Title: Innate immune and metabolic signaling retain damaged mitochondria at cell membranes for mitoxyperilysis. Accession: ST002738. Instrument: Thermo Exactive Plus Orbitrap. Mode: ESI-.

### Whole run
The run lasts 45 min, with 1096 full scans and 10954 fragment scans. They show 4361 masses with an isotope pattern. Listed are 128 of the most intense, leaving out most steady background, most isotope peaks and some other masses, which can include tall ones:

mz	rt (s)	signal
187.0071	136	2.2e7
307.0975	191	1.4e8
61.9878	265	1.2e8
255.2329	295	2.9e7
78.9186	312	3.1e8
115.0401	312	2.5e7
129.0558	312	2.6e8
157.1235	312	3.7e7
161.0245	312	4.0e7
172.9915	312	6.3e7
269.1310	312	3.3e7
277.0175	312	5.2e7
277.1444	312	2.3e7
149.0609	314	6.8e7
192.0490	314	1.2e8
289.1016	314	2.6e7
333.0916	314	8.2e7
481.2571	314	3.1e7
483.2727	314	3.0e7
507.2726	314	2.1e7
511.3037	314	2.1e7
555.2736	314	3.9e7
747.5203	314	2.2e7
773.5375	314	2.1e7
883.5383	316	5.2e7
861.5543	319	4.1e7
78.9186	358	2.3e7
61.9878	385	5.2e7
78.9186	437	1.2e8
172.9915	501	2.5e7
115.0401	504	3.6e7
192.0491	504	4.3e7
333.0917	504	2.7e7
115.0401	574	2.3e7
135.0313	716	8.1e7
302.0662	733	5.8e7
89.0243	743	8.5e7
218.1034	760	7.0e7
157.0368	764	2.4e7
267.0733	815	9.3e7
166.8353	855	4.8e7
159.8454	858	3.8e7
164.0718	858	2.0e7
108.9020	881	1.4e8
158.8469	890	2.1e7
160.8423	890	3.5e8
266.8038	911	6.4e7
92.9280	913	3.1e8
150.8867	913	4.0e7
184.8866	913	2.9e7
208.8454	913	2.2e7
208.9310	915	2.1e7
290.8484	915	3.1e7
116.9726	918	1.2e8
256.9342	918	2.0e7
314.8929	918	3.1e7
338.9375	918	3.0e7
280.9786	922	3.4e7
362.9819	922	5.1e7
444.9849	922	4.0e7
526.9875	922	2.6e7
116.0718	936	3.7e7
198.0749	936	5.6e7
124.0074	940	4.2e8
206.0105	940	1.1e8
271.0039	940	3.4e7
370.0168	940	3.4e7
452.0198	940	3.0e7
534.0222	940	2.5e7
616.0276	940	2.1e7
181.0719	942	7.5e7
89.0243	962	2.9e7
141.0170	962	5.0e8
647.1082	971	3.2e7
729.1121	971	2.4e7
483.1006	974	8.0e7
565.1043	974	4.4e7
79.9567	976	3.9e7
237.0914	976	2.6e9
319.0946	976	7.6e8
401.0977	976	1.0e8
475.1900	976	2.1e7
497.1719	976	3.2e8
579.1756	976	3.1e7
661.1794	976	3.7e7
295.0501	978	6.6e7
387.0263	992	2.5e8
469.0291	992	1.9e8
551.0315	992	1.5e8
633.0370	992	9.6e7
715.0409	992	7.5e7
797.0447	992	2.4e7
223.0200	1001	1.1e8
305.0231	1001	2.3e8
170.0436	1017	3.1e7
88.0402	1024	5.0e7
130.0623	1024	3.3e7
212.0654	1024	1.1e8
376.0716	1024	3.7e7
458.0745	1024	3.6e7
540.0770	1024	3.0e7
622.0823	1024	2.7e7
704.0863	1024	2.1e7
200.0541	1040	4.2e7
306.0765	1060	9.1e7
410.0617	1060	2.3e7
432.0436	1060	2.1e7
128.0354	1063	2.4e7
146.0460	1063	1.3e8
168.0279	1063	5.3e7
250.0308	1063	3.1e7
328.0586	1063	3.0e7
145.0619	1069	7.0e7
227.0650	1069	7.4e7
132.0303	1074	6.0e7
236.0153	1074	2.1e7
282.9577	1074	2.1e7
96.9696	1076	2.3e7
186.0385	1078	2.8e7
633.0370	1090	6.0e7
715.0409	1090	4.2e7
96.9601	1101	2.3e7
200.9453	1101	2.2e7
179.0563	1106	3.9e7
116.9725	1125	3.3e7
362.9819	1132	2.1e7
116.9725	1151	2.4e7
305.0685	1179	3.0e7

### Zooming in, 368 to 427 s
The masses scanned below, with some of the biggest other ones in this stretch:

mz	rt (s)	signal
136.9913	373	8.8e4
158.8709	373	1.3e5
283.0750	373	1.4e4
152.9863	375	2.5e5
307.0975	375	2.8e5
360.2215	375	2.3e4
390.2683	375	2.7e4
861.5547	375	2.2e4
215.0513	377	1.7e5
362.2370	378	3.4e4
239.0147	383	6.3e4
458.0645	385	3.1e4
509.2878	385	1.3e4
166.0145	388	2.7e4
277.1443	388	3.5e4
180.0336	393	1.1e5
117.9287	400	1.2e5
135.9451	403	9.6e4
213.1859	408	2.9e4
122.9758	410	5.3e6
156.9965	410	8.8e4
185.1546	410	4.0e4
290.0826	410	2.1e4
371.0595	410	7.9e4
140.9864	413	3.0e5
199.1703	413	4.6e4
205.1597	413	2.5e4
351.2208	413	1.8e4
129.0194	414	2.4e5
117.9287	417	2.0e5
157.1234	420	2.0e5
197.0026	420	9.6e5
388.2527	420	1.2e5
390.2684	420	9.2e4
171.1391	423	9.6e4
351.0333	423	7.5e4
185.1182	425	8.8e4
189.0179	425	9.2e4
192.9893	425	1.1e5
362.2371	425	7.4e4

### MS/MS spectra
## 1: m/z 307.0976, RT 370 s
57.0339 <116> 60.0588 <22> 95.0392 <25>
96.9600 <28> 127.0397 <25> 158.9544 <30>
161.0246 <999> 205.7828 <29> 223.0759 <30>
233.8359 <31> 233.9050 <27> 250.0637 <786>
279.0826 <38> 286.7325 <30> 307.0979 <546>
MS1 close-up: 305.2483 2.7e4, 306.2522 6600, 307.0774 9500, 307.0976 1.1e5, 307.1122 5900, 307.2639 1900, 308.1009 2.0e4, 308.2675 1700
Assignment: C19H15O4-; most likely C19H16O4 as [M-H]-. No structure assigned. Estimated probability 0.99. Likely class: Coumarins and derivatives.
Annotated peaks:
  m/z 57.0339 C3H5O-
  m/z 161.0246 C9H5O3-
  m/z 250.0637 C16H10O3-•
  m/z 307.0979 precursor

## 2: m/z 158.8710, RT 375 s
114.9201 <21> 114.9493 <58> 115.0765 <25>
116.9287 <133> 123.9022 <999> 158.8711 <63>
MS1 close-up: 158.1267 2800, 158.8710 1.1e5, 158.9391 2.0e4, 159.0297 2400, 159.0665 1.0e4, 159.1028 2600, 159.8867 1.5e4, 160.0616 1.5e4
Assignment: Reads as inorganic or metal-containing ion. Estimated probability 0.80.

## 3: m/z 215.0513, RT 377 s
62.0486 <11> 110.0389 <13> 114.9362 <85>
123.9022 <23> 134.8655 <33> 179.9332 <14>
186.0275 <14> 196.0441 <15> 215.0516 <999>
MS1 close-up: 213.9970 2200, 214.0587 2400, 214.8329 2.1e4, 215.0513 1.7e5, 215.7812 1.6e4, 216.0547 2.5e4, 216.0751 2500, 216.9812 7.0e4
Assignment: Reads as inorganic or metal-containing ion. This scan alone may not settle the call. Estimated probability 0.78.

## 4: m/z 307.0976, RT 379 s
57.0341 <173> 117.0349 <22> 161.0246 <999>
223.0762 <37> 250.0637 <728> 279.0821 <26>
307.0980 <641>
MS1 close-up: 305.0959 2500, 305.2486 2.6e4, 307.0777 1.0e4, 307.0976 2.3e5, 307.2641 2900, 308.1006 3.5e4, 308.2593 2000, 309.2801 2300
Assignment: C19H15O4-; most likely C19H16O4 as [M-H]-. No structure assigned. Estimated probability 1.00. Likely class: Coumarins and derivatives.
Annotated peaks:
  m/z 57.0341 C3H5O-
  m/z 161.0246 C9H5O3-
  m/z 250.0637 C16H10O3-•
  m/z 307.0980 precursor

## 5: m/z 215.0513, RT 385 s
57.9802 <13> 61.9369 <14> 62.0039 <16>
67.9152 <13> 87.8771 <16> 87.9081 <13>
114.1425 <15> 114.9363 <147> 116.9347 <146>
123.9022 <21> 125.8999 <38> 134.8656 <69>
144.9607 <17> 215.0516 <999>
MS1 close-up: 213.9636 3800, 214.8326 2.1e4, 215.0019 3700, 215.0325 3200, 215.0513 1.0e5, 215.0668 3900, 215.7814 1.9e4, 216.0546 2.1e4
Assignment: Reads as inorganic or metal-containing ion. Estimated probability 0.80.

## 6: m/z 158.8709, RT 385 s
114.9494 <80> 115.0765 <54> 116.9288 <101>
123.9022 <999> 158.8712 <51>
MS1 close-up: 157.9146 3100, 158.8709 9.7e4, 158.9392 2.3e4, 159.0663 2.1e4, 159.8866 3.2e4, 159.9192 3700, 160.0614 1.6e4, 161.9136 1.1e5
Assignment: Reads as inorganic or metal-containing ion. Estimated probability 0.80.

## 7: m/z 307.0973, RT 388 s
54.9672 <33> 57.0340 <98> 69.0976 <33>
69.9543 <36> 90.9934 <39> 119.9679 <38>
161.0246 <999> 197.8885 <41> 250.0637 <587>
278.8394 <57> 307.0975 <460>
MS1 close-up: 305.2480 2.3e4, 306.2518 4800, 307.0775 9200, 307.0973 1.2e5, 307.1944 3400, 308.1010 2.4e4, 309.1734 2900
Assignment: C19H15O4-; most likely C19H16O4 as [M-H]-. No structure assigned. Estimated probability 0.99.
Annotated peaks:
  m/z 57.0340 C3H5O-
  m/z 161.0246 C9H5O3-
  m/z 250.0637 C16H10O3-•
  m/z 307.0975 precursor

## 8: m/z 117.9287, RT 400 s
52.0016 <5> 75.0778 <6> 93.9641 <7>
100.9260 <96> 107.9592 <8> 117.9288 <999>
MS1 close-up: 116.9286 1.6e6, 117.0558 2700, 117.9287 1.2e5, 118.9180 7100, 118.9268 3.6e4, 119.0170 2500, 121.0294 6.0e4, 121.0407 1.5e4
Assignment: Reads as inorganic or metal-containing ion. Estimated probability 0.65.

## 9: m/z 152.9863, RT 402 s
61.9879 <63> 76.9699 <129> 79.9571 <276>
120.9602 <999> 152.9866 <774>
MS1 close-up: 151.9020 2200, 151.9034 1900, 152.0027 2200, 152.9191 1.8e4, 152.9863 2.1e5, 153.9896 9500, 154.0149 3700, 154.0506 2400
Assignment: [M-H]- of C3H6O5S; best candidate, uncertain: 2-methoxy-2-oxoethanesulfonic acid, COC(=O)CS(=O)(=O)O. Estimated probability 0.54. Likely class: Organic sulfonic acids and derivatives.
Annotated peaks:
  m/z 76.9699 CHO2S- loss of C2H4O3
  m/z 120.9602 C2HO4S- loss of CH4O
  m/z 152.9866 precursor
Structure candidates for C3H6O5S [M-H]-, most likely first:
  54% 2-methoxy-2-oxoethanesulfonic acid, COC(=O)CS(=O)(=O)O
  46% other

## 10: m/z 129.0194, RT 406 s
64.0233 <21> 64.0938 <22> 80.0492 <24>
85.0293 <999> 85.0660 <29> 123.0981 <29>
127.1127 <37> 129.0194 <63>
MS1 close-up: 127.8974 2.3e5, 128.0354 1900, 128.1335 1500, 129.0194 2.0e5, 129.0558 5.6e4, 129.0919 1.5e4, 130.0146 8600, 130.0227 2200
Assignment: C5H5O4-; most likely C5H6O4 as [M-H]-. No structure assigned. Estimated probability 0.82.
Annotated peaks:
  m/z 85.0293 C4H5O2- loss of CO2
  m/z 129.0194 precursor
Structure candidates for C5H6O4 [M-H]-, most likely first:
  12% Itaconic acid, C=C(CC(=O)O)C(=O)O
  4% 2-(4-oxooxetan-2-yl)acetic acid, O=C(O)CC1CC(=O)O1
  84% other

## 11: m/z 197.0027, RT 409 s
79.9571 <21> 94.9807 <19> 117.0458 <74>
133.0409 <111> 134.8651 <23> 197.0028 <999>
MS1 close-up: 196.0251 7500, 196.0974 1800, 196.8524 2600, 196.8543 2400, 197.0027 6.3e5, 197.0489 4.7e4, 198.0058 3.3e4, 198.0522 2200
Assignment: C7H5N2O3S-; most likely C7H6N2O3S as [M-H]-. No structure assigned. Estimated probability 1.00.
Annotated peaks:
  m/z 117.0458 C7H5N2- loss of SO3
  m/z 133.0409 C7H5N2O- loss of O2S
  m/z 197.0028 precursor
Structure candidates for C7H6N2O3S [M-H]-, most likely first:
  7% 1H-benzimidazole-2-sulfonic acid, O=S(=O)(O)c1nc2ccccc2[nH]1
  7% 3H-benzimidazole-5-sulfonic acid, O=S(=O)(O)c1ccc2nc[nH]c2c1
  86% other

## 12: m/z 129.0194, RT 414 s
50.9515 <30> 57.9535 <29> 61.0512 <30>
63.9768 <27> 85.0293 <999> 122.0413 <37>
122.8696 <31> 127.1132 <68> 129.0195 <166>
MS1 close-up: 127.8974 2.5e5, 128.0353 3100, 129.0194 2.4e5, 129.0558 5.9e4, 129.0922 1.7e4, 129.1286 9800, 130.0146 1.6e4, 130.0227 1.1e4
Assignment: C5H5O4-; most likely C5H6O4 as [M-H]-. No structure assigned. Estimated probability 0.96.
Annotated peaks:
  m/z 85.0293 C4H5O2- loss of CO2
  m/z 129.0195 precursor

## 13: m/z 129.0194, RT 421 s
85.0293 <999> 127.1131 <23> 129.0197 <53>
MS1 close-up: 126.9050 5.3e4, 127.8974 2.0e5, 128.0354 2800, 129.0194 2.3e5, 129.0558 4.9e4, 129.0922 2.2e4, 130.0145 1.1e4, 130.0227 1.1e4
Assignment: C5H5O4-; most likely C5H6O4 as [M-H]-. No structure assigned. Estimated probability 0.82.
Annotated peaks:
  m/z 85.0293 C4H5O2- loss of CO2
  m/z 129.0197 precursor
Structure candidates for C5H6O4 [M-H]-, most likely first:
  12% Itaconic acid, C=C(CC(=O)O)C(=O)O
  4% 2-(4-oxooxetan-2-yl)acetic acid, O=C(O)CC1CC(=O)O1
  84% other

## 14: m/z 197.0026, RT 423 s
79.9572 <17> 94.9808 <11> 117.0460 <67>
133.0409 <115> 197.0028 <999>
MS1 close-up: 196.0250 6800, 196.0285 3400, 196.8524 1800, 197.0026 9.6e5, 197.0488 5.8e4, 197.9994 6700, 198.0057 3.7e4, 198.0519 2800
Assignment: C7H5N2O3S-; most likely C7H6N2O3S as [M-H]-. No structure assigned. Estimated probability 1.00.
Annotated peaks:
  m/z 117.0460 C7H5N2- loss of SO3
  m/z 133.0409 C7H5N2O- loss of O2S
  m/z 197.0028 precursor
Structure candidates for C7H6N2O3S [M-H]-, most likely first:
  7% 1H-benzimidazole-2-sulfonic acid, O=S(=O)(O)c1nc2ccccc2[nH]1
  7% 3H-benzimidazole-5-sulfonic acid, O=S(=O)(O)c1ccc2nc[nH]c2c1
  86% other

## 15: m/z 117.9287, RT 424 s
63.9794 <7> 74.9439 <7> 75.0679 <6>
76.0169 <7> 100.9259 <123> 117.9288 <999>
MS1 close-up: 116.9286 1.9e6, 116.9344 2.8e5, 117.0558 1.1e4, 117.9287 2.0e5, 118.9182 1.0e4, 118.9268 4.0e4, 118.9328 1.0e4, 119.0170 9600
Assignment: Reads as inorganic or metal-containing ion. Estimated probability 0.65.

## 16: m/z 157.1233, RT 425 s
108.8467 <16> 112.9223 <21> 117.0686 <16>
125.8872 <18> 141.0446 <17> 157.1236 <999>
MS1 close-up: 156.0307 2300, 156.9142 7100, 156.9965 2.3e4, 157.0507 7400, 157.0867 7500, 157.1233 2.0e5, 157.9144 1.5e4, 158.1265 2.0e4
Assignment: Tentative composition C9H17O2-.

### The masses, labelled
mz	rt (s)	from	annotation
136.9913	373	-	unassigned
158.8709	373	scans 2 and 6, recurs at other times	probably an inorganic or metal-containing ion (perhaps background, or a peak's tail)
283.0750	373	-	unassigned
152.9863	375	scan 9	tentatively 2-methoxy-2-oxoethanesulfonic acid, C3H6O5S [M-H]-
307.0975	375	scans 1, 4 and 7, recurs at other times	probably C19H16O4 [M-H]- (perhaps background, or a peak's tail)
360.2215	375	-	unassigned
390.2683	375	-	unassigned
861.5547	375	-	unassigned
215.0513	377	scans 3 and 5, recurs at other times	probably an inorganic or metal-containing ion (perhaps background, or a peak's tail)
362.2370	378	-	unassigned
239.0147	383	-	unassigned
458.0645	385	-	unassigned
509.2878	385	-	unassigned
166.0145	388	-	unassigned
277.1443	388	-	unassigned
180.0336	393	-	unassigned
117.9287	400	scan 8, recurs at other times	probably an inorganic or metal-containing ion (perhaps background, or a peak's tail)
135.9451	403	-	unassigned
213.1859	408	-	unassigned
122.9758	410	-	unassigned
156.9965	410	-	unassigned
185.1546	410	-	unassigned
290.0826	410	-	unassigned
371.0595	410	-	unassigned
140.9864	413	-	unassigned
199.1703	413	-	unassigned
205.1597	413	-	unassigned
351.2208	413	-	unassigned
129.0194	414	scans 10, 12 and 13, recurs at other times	probably C5H6O4 [M-H]- (perhaps background, or a peak's tail)
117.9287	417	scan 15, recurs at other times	probably an inorganic or metal-containing ion (perhaps background, or a peak's tail)
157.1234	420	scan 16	tentatively C9H17O2-
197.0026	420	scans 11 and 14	probably C7H6N2O3S [M-H]-
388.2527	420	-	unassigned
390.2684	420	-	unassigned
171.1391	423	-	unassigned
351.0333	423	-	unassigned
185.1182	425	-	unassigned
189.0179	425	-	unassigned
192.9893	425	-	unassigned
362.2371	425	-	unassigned